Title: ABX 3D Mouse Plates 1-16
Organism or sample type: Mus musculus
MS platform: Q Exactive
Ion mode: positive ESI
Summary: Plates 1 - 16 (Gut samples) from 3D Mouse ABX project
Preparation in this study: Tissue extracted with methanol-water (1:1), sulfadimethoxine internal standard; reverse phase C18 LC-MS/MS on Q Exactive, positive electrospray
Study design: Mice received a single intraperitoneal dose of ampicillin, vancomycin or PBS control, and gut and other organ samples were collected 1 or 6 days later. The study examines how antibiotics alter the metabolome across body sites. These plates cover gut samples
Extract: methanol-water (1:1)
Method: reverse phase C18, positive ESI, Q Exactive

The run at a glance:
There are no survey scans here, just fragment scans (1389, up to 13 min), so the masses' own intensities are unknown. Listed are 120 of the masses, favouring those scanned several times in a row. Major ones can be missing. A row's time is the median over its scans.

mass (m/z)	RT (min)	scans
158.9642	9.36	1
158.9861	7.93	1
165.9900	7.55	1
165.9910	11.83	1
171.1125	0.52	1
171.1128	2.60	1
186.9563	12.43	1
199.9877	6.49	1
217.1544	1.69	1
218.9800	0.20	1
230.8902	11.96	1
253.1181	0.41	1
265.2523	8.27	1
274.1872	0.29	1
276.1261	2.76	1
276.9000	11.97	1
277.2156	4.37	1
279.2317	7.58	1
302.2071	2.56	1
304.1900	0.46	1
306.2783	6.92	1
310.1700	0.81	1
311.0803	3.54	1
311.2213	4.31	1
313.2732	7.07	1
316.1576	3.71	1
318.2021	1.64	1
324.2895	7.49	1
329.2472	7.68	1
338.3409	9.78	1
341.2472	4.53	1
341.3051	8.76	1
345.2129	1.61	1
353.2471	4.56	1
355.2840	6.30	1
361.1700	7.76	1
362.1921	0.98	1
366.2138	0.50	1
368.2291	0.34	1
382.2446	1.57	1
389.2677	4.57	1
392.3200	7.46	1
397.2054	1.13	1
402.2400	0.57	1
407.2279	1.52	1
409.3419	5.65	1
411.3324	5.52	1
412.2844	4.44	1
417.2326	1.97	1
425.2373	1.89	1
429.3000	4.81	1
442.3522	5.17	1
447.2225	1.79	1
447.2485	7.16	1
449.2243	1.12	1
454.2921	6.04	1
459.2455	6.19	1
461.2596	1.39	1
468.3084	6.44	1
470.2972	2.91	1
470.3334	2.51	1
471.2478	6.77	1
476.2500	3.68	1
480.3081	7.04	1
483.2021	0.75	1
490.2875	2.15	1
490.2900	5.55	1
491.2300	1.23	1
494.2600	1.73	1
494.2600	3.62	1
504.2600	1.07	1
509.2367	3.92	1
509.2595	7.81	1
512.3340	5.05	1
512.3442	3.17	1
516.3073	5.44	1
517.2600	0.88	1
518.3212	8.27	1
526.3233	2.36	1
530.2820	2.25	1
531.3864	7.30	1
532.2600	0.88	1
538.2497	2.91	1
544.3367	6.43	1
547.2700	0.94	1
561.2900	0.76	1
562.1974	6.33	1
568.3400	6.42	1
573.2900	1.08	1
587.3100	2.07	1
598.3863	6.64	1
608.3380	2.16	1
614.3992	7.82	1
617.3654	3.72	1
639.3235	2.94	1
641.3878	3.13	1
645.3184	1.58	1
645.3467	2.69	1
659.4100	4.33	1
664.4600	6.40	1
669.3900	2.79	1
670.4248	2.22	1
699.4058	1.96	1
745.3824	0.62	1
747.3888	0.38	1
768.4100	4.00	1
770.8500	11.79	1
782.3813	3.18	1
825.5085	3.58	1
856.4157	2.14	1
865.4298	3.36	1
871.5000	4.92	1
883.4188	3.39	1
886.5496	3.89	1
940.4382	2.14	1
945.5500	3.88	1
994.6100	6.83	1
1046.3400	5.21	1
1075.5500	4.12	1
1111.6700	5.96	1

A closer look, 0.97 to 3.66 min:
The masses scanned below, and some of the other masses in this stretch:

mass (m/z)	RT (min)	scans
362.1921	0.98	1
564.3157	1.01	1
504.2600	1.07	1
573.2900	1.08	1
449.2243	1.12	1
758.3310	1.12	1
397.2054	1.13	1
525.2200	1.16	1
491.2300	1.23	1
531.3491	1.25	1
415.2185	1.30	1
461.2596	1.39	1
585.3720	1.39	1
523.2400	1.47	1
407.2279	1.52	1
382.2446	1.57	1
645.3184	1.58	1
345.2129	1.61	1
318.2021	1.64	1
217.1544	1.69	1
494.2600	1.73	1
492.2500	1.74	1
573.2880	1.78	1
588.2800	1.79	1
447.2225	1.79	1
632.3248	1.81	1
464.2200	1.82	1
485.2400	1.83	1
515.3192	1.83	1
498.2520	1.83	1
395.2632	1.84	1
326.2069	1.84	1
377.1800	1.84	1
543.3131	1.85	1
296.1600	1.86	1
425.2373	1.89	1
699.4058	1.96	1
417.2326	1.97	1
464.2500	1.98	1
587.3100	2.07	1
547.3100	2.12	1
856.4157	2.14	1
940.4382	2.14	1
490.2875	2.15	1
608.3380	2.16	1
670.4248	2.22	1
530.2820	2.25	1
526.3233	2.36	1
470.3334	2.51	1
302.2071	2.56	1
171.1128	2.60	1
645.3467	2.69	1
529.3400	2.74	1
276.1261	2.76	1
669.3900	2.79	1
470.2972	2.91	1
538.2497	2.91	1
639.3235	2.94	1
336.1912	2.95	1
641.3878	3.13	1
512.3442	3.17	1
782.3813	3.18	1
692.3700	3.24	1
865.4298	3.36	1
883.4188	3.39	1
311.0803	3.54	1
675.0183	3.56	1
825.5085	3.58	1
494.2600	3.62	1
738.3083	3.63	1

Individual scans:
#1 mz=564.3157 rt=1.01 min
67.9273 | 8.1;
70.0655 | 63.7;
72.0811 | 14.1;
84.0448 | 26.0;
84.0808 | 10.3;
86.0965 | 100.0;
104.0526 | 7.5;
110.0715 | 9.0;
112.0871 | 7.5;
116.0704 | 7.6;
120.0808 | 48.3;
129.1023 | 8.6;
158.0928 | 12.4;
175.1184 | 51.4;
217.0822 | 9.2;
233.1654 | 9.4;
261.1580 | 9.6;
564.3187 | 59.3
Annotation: Small ions: 120.0808 C8H10N+, 116.0704 C5H10NO2+, 112.0871 C5H10N3+, 110.0715 C5H8N3+, 86.0965 C5H12N+, 84.0808 C5H10N+, 84.0448 C4H6NO+, 72.0811 C4H10N+, 70.0655 C4H8N+.

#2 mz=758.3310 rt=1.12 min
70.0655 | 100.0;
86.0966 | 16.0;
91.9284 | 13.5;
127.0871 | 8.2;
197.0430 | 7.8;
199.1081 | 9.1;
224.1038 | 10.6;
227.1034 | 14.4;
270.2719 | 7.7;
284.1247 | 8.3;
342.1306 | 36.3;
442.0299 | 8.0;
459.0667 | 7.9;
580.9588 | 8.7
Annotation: C39H45FN7O8+ fits the precursor's mass; [M+H]+ of C39H44FN7O8. Structure not assigned.
Assigned peaks:
70.0655 C4H8N+
86.0966 C5H12N+
127.0871 C6H11N2O+
459.0667 C21H11N6O7+

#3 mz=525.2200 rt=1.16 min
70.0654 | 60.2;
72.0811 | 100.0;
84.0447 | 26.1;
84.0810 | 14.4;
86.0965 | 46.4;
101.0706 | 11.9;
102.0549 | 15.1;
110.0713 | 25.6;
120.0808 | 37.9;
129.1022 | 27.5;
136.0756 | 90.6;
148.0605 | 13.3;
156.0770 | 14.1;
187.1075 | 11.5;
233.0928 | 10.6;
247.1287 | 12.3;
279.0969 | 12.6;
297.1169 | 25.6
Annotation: Likely formula C23H32N4O10 ([M+H]+, ion C23H33N4O10+). (p = 0.92).
Assigned peaks:
70.0654 C4H8N+
72.0811 C4H10N+
84.0447 C4H6NO+
84.0810 C5H10N+
86.0965 C5H12N+
101.0706 C4H9N2O+
102.0549 C4H8NO2+
110.0713 C5H8N3+
120.0808 C8H10N+
136.0756 C8H10NO+
148.0605 C5H10NO4+
156.0770 C6H10N3O2+
187.1075 C8H15N2O3+
233.0928 C12H13N2O3+
247.1287 C10H19N2O5+
279.0969 C13H15N2O5+
Possible structures for C23H32N4O10 [M+H]+ (probability):
0.17 CC(C)C(NC(=O)C(CC(=O)O)NC(=O)C(N)Cc1ccc(O)cc1)C(=O)NC(CCC(=O)O)C(=O)O (in silico)
0.83 none of these

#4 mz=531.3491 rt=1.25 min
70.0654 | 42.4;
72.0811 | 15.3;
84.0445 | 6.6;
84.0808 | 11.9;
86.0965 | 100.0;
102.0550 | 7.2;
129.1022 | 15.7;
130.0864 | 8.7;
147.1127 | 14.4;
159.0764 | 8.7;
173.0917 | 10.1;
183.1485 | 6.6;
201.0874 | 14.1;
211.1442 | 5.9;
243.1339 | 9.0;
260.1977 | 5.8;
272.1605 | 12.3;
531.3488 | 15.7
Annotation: Composition C24H47N6O7+; not identified further. (p = 0.98).
Assigned peaks:
70.0654 C4H8N+
72.0811 C4H10N+
84.0445 C4H6NO+
84.0808 C5H10N+
86.0965 C5H12N+
102.0550 C4H8NO2+
130.0864 C6H12NO2+
147.1127 C6H15N2O2+
159.0764 C6H11N2O3+
173.0917 C7H13N2O3+
183.1485 C10H19N2O+
211.1442 C11H19N2O2+
243.1339 C11H19N2O4+
260.1977 C12H26N3O3+
272.1605 C12H22N3O4+
531.3488 C24H47N6O7+ precursor

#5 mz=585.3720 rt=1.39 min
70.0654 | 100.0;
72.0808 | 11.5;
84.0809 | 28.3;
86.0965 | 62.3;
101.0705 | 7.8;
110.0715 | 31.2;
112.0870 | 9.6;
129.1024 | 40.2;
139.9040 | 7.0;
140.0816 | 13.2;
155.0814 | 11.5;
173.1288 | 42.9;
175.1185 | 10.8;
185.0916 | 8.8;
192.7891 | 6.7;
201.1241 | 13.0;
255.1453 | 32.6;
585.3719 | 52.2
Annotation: Composition C26H49N8O7+; not identified further. (p = 0.99).
Assigned peaks:
70.0654 C4H8N+
72.0808 C4H10N+
84.0809 C5H10N+
86.0965 C5H12N+
101.0705 C4H9N2O+
110.0715 C5H8N3+
112.0870 C5H10N3+
140.0816 C6H10N3O+
155.0814 C7H11N2O2+
173.1288 C8H17N2O2+
175.1185 C6H15N4O2+
185.0916 C8H13N2O3+
201.1241 C9H17N2O3+
255.1453 C11H19N4O3+
585.3719 C26H49N8O7+ precursor

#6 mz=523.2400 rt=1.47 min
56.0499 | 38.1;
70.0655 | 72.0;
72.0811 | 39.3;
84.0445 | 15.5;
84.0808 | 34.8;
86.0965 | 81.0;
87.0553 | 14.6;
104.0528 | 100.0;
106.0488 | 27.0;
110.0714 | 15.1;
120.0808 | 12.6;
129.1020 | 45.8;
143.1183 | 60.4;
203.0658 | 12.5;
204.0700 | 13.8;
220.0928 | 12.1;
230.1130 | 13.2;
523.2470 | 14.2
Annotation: Small ions: 143.1183 C7H15N2O+, 120.0808 C8H10N+, 110.0714 C5H8N3+, 87.0553 C3H7N2O+, 86.0965 C5H12N+, 84.0808 C5H10N+, 84.0445 C4H6NO+, 72.0811 C4H10N+, 70.0655 C4H8N+, 56.0499 C3H6N+.

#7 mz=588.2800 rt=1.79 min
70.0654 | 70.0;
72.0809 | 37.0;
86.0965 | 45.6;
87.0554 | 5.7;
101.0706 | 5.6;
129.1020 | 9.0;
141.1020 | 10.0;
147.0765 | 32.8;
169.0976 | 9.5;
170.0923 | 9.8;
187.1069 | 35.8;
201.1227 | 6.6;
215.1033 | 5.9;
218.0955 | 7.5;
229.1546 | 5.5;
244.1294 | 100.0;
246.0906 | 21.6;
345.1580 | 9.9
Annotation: Small ions: 170.0923 C7H12N3O2+, 169.0976 C8H13N2O2+, 147.0765 C5H11N2O3+, 101.0706 C4H9N2O+, 87.0554 C3H7N2O+, 86.0965 C5H12N+, 72.0809 C4H10N+, 70.0654 C4H8N+.

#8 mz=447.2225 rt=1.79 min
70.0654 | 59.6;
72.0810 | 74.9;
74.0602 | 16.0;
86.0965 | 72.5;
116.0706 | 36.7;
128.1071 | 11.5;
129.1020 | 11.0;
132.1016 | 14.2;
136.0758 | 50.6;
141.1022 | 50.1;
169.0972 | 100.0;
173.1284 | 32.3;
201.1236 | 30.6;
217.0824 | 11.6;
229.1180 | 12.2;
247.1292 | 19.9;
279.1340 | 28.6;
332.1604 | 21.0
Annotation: Likely formula C22H30N4O6 ([M+H]+, ion C22H31N4O6+). A better scan would help confirm this. (p = 0.79).
Assigned peaks:
70.0654 C4H8N+
72.0810 C4H10N+
74.0602 C3H8NO+
86.0965 C5H12N+
116.0706 C5H10NO2+
128.1071 C7H14NO+
132.1016 C6H14NO2+
136.0758 C8H10NO+
141.1022 C7H13N2O+
169.0972 C8H13N2O2+
173.1284 C8H17N2O2+
201.1236 C9H17N2O3+
217.0824 C8H13N2O5+
229.1180 C10H17N2O4+
247.1292 C10H19N2O5+
279.1340 C14H19N2O4+
332.1604 C17H22N3O4+
Possible structures for C22H30N4O6 [M+H]+ (probability):
0.06 CC(NC(=O)C1CCCN1)C(=O)NC(Cc1ccc(O)cc1)C(=O)N1CCCC1C(=O)O (in silico)
0.05 CC(N)C(=O)N1CCCC1C(=O)NC(Cc1ccc(O)cc1)C(=O)N1CCCC1C(=O)O (in silico)
0.89 none of these

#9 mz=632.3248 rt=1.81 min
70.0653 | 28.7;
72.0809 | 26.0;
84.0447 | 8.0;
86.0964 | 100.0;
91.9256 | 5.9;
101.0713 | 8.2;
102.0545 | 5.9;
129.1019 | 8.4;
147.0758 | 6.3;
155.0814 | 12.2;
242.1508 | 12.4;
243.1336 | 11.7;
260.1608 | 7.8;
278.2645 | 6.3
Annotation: Small ions: 155.0814 C7H11N2O2+, 147.0758 C5H11N2O3+, 102.0545 C4H8NO2+, 101.0713 C4H9N2O+, 86.0964 C5H12N+, 84.0447 C4H6NO+, 72.0809 C4H10N+, 70.0653 C4H8N+.

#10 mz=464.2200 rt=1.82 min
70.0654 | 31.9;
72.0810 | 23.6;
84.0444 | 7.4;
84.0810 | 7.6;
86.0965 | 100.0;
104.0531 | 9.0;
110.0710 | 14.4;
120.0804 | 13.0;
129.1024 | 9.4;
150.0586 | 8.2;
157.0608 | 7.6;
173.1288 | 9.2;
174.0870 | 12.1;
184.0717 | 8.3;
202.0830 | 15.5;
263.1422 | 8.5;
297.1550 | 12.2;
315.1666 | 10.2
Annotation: Likely formula C18H33N5O7S ([M+H]+, ion C18H34N5O7S+). (p = 0.83).
Assigned peaks:
70.0654 C4H8N+
72.0810 C4H10N+
84.0444 C4H6NO+
84.0810 C5H10N+
86.0965 C5H12N+
104.0531 C4H10NS+
110.0710 C5H8N3+
120.0804 C8H10N+
150.0586 C5H12NO2S+
157.0608 C6H9N2O3+
173.1288 C8H17N2O2+
174.0870 C6H12N3O3+
184.0717 C7H10N3O3+
202.0830 C7H12N3O4+
263.1422 C11H23N2O3S+
297.1550 C13H21N4O4+
315.1666 C13H23N4O5+
Possible structures for C18H33N5O7S [M+H]+ (probability):
0.10 CCC(C)C(NC(=O)C(CO)NC(=O)C(N)CC(N)=O)C(=O)NC(CCSC)C(=O)O (in silico)
0.06 CSCCC(NC(=O)C(CC(C)C)NC(=O)C(CO)NC(=O)C(N)CC(N)=O)C(=O)O (in silico)
0.84 none of these

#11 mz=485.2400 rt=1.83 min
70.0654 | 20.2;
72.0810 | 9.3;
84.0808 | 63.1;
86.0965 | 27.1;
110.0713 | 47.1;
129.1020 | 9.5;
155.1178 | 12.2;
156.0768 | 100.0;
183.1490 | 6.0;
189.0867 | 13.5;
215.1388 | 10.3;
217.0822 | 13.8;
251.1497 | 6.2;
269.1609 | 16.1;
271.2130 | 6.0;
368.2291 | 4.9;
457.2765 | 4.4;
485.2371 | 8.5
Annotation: Small ions: 156.0768 C6H10N3O2+, 155.1178 C8H15N2O+, 110.0713 C5H8N3+, 86.0965 C5H12N+, 84.0808 C5H10N+, 72.0810 C4H10N+, 70.0654 C4H8N+.

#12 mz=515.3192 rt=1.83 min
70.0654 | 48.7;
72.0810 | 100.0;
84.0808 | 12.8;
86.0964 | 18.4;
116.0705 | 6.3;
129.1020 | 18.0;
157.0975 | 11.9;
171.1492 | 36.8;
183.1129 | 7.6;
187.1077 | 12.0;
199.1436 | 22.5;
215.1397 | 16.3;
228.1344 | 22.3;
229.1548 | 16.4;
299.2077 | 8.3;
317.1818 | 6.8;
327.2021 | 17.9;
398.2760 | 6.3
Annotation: Likely formula C23H42N6O7 ([M+H]+, ion C23H43N6O7+). (p = 0.80). Likely class: Carboxylic acids and derivatives.
Assigned peaks:
70.0654 C4H8N+
72.0810 C4H10N+
84.0808 C5H10N+
86.0964 C5H12N+
116.0705 C5H10NO2+
157.0975 C7H13N2O2+
171.1492 C9H19N2O+
183.1129 C9H15N2O2+
187.1077 C8H15N2O3+
199.1436 C10H19N2O2+
215.1397 C10H19N2O3+
228.1344 C10H18N3O3+
229.1548 C11H21N2O3+
299.2077 C14H27N4O3+
317.1818 C13H25N4O5+
327.2021 C15H27N4O4+
398.2760 C19H36N5O4+
Possible structures for C23H42N6O7 [M+H]+ (probability):
0.13 CC(NC(=O)C(NC(=O)C(C)NC(=O)CNC(=O)C(NC(=O)C(N)C(C)C)C(C)C)C(C)C)C(=O)O (in silico)
0.87 none of these

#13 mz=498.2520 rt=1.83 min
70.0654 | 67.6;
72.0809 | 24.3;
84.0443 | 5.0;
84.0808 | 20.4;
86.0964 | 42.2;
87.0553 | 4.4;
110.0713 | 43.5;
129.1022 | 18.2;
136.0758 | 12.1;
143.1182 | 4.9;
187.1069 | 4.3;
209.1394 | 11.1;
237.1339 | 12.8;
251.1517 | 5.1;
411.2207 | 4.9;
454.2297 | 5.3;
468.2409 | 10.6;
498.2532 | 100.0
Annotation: Precursor loses CH2O to 468.2409. Small ions: 143.1182 C7H15N2O+, 136.0758 C8H10NO+, 110.0713 C5H8N3+, 87.0553 C3H7N2O+, 86.0964 C5H12N+, 84.0808 C5H10N+, 84.0443 C4H6NO+, 72.0809 C4H10N+, 70.0654 C4H8N+.

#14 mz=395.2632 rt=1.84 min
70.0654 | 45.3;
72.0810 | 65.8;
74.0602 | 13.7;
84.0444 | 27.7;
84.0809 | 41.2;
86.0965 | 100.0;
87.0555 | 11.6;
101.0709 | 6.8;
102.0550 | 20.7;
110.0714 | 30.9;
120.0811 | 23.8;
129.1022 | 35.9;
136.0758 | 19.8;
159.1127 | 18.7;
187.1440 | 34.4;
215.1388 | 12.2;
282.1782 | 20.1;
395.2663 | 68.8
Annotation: Small ions: 159.1127 C7H15N2O2+, 136.0758 C8H10NO+, 120.0811 C8H10N+, 110.0714 C5H8N3+, 102.0550 C4H8NO2+, 101.0709 C4H9N2O+, 87.0555 C3H7N2O+, 86.0965 C5H12N+, 84.0809 C5H10N+, 84.0444 C4H6NO+, 74.0602 C3H8NO+, 72.0810 C4H10N+, 70.0654 C4H8N+.

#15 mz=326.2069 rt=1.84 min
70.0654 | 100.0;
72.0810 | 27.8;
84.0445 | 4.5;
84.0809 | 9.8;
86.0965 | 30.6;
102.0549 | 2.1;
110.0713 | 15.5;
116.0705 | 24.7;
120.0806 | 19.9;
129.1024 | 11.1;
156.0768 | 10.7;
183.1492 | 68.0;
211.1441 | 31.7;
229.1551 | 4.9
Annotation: Tentatively Pro-Ile-Pro, CCC(C)C(NC(=O)C1CCCN1)C(=O)N1CCCC1C(=O)O or a related isomer (C16H27N3O4, [M+H]+). (p = 0.50).
Assigned peaks:
70.0654 C4H8N+
72.0810 C4H10N+
84.0445 C4H6NO+
84.0809 C5H10N+
86.0965 C5H12N+
110.0713 C5H8N3+
116.0705 C5H10NO2+
120.0806 C8H10N+
156.0768 C6H10N3O2+
183.1492 C10H19N2O+
211.1441 C11H19N2O2+
229.1551 C11H21N2O3+ (loss of C5H7NO)
Possible structures for C16H27N3O4 [M+H]+ (probability):
0.39 Pro-Ile-Pro, CCC(C)C(NC(=O)C1CCCN1)C(=O)N1CCCC1C(=O)O
0.07 Pro-Leu-Pro, CC(C)CC(NC(=O)C1CCCN1)C(=O)N1CCCC1C(=O)O
0.04 Ile-Pro-Pro, CCC(C)C(N)C(=O)N1CCCC1C(=O)N1CCCC1C(=O)O
0.50 none of these

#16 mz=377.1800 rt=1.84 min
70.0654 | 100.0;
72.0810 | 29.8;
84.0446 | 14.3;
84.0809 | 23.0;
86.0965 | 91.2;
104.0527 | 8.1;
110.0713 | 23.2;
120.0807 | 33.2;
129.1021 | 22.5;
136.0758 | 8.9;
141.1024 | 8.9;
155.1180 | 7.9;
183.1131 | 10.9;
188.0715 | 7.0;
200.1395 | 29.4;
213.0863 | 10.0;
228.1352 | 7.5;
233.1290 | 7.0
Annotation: Small ions: 155.1180 C8H15N2O+, 141.1024 C7H13N2O+, 136.0758 C8H10NO+, 120.0807 C8H10N+, 110.0713 C5H8N3+, 86.0965 C5H12N+, 84.0809 C5H10N+, 84.0446 C4H6NO+, 72.0810 C4H10N+, 70.0654 C4H8N+.

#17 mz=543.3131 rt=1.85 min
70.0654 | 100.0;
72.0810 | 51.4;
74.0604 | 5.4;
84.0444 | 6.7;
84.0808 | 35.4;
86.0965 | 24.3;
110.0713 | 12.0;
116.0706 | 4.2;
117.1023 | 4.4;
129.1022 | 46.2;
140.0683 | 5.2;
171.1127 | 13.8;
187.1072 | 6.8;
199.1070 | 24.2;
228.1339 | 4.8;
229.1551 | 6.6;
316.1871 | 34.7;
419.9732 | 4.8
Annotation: Tentative composition C24H43N6O8+. This ion alone may not settle the call. (p = 0.79).
Assigned peaks:
70.0654 C4H8N+
72.0810 C4H10N+
74.0604 C3H8NO+
84.0444 C4H6NO+
84.0808 C5H10N+
86.0965 C5H12N+
110.0713 C5H8N3+
116.0706 C5H10NO2+
117.1023 C5H13N2O+
171.1127 C8H15N2O2+
187.1072 C8H15N2O3+
199.1070 C9H15N2O3+
228.1339 C10H18N3O3+
229.1551 C11H21N2O3+
316.1871 C14H26N3O5+

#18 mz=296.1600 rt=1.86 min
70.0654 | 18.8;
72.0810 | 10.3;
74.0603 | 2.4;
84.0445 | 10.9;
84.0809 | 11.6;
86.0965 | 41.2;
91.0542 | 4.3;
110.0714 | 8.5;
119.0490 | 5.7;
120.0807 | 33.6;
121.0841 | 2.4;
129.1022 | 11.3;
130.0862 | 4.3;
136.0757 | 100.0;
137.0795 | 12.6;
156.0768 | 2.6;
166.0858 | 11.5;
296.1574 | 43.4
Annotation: Likely formula C14H21N3O4 ([M+H]+, ion C14H22N3O4+). (p = 0.90).
Assigned peaks:
70.0654 C4H8N+
72.0810 C4H10N+
84.0445 C4H6NO+
84.0809 C5H10N+
86.0965 C5H12N+
91.0542 C7H7+
110.0714 C5H8N3+
119.0490 C8H7O+
120.0807 C8H10N+
130.0862 C6H12NO2+
136.0757 C8H10NO+
166.0858 C9H12NO2+
296.1574 C14H22N3O4+ precursor
Possible structures (probability):
0.17 NCCCC(NC(=O)C(N)Cc1ccc(O)cc1)C(=O)O as [M+H]+ (in silico)
0.04 tyrosyl-proline, NC(Cc1ccc(O)cc1)C(=O)N1CCCC1C(=O)O as [M+NH4]+
0.79 none of these

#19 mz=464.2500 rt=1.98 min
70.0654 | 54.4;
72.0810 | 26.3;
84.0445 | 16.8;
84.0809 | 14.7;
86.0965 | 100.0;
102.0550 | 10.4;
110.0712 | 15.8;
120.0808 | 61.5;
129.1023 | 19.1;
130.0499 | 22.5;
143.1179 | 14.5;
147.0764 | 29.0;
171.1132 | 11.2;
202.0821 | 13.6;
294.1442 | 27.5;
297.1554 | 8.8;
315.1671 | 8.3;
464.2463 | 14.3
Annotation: Tentative composition C22H34N5O6+. This spectrum alone may not be enough to confirm it. (p = 0.69).
Assigned peaks:
70.0654 C4H8N+
72.0810 C4H10N+
84.0445 C4H6NO+
84.0809 C5H10N+
86.0965 C5H12N+
102.0550 C4H8NO2+
110.0712 C5H8N3+
120.0808 C8H10N+
130.0499 C5H8NO3+
143.1179 C7H15N2O+
147.0764 C5H11N2O3+
171.1132 C8H15N2O2+
202.0821 C7H12N3O4+
294.1442 C14H20N3O4+
297.1554 C13H21N4O4+
315.1671 C13H23N4O5+
464.2463 C22H34N5O6+ precursor
Possible structures for C22H33N5O6 [M+H]+ (probability):
0.46 NCC(=O)N1CCCC1C(=O)N1CCCC1C(=O)N1CCCC1C(=O)N1CCCC1C(=O)O
0.54 none of these

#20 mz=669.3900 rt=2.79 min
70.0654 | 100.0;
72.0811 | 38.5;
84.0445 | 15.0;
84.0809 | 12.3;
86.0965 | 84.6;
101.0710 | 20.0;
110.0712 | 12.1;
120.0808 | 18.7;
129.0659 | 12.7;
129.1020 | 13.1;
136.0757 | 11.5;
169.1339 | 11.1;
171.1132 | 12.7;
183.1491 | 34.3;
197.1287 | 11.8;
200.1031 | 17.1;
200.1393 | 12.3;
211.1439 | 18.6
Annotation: Small ions: 171.1132 C8H15N2O2+, 169.1339 C9H17N2O+, 136.0757 C8H10NO+, 129.0659 C5H9N2O2+, 120.0808 C8H10N+, 110.0712 C5H8N3+, 101.0710 C4H9N2O+, 86.0965 C5H12N+, 84.0809 C5H10N+, 84.0445 C4H6NO+, 72.0811 C4H10N+, 70.0654 C4H8N+.

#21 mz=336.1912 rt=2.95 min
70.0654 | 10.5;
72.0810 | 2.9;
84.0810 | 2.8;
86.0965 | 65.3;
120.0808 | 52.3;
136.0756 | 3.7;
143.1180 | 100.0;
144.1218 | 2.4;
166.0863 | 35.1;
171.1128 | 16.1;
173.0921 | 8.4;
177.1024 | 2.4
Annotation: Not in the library, but it fragments like Glu-Val-Phe (CC(C)C(NC(=O)C(N)CCC(=O)O)C(=O)NC(Cc1ccccc1)C(=O)O) offset by -58.0055 = -C2H2O2. That gives C17H25N3O4 ([M+H]+). The link is tentative.
Assigned peaks:
70.0654 C4H8N+
72.0810 C4H10N+
84.0810 C5H10N+
86.0965 C5H12N+
120.0808 C8H10N+
136.0756 C8H10NO+
143.1180 C7H15N2O+
166.0863 C9H12NO2+
171.1128 C8H15N2O2+

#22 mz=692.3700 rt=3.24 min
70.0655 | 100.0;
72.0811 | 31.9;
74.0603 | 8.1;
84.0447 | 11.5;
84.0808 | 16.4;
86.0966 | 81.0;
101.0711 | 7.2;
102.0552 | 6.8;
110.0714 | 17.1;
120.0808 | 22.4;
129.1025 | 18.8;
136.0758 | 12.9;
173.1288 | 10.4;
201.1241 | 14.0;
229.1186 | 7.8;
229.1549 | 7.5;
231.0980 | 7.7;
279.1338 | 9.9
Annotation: Small ions: 173.1288 C8H17N2O2+, 136.0758 C8H10NO+, 120.0808 C8H10N+, 110.0714 C5H8N3+, 102.0552 C4H8NO2+, 101.0711 C4H9N2O+, 86.0966 C5H12N+, 84.0808 C5H10N+, 84.0447 C4H6NO+, 74.0603 C3H8NO+, 72.0811 C4H10N+, 70.0655 C4H8N+.

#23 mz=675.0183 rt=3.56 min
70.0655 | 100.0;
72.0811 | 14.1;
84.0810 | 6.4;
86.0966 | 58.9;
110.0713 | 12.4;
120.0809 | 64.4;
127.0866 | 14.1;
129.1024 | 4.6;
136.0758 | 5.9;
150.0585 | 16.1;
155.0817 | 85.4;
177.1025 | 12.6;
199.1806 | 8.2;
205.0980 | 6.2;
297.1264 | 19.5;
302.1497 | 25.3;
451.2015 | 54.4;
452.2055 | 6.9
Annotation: Small ions: 155.0817 C7H11N2O2+, 136.0758 C8H10NO+, 127.0866 C6H11N2O+, 120.0809 C8H10N+, 110.0713 C5H8N3+, 86.0966 C5H12N+, 84.0810 C5H10N+, 72.0811 C4H10N+, 70.0655 C4H8N+.

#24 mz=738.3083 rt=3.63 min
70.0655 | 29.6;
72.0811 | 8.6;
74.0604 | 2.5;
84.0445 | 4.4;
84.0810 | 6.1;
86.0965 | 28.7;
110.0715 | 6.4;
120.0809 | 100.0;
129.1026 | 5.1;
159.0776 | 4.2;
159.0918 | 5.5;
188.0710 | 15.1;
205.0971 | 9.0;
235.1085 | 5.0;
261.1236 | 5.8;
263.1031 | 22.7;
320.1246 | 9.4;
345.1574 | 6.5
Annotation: Composition C35H44N7O11+; not identified further. (p = 0.92). Likely class: Polypeptides.
Assigned peaks:
70.0655 C4H8N+
72.0811 C4H10N+
84.0445 C4H6NO+
84.0810 C5H10N+
86.0965 C5H12N+
110.0715 C5H8N3+
120.0809 C8H10N+
159.0918 C10H11N2+
188.0710 C11H10NO2+
205.0971 C11H13N2O2+
235.1085 C12H15N2O3+
261.1236 C14H17N2O3+

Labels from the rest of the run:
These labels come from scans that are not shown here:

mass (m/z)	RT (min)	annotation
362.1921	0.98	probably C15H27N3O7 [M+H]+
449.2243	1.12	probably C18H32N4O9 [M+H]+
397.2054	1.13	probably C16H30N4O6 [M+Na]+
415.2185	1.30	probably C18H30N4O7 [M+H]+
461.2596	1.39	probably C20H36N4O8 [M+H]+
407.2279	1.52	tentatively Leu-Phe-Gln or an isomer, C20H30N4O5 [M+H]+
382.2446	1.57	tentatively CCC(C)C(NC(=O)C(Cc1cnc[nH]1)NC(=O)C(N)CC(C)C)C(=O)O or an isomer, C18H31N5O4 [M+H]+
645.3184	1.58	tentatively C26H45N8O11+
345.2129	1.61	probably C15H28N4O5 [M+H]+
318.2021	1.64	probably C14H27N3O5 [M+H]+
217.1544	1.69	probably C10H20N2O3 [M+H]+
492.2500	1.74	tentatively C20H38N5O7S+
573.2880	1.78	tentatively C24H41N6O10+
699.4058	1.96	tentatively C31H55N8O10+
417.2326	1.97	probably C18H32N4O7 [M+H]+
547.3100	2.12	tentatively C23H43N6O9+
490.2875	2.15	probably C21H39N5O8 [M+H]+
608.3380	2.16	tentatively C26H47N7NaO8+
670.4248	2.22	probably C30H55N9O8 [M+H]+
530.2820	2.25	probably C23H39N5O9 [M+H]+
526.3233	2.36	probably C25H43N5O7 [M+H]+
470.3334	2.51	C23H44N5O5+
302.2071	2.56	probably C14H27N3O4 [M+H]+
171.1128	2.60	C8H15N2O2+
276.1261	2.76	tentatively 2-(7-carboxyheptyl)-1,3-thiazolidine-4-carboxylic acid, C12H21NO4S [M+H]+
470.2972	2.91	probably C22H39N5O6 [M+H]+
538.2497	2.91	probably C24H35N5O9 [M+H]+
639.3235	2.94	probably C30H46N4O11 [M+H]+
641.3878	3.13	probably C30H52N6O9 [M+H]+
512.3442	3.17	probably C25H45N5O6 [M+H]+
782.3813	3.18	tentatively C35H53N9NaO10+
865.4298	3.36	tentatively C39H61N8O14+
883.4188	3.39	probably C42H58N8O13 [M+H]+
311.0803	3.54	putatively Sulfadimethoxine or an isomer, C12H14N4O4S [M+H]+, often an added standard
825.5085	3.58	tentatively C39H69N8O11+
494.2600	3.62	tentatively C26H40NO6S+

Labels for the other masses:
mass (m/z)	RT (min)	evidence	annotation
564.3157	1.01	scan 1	unassigned
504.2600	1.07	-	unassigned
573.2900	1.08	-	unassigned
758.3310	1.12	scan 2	probably C39H44FN7O8 [M+H]+
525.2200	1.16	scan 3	probably C23H32N4O10 [M+H]+
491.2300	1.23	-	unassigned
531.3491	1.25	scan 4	C24H47N6O7+
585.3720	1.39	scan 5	C26H49N8O7+
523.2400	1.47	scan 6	unassigned
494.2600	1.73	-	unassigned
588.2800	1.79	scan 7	unassigned
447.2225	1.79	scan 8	probably C22H30N4O6 [M+H]+
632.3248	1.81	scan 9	unassigned
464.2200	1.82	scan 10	probably C18H33N5O7S [M+H]+
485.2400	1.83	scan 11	unassigned
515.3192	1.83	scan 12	probably C23H42N6O7 [M+H]+
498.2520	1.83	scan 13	unassigned
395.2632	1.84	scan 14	unassigned
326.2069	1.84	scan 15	tentatively Pro-Ile-Pro or an isomer, C16H27N3O4 [M+H]+
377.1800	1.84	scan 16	unassigned
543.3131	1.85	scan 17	tentatively C24H43N6O8+
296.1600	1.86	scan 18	probably C14H21N3O4 [M+H]+
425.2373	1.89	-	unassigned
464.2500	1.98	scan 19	tentatively C22H34N5O6+
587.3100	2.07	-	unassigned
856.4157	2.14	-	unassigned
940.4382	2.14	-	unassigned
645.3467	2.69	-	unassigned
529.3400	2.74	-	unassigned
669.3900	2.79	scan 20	unassigned
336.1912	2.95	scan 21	probably C17H25N3O4 [M+H]+
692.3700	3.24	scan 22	unassigned
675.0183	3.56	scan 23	unassigned
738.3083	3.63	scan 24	C35H44N7O11+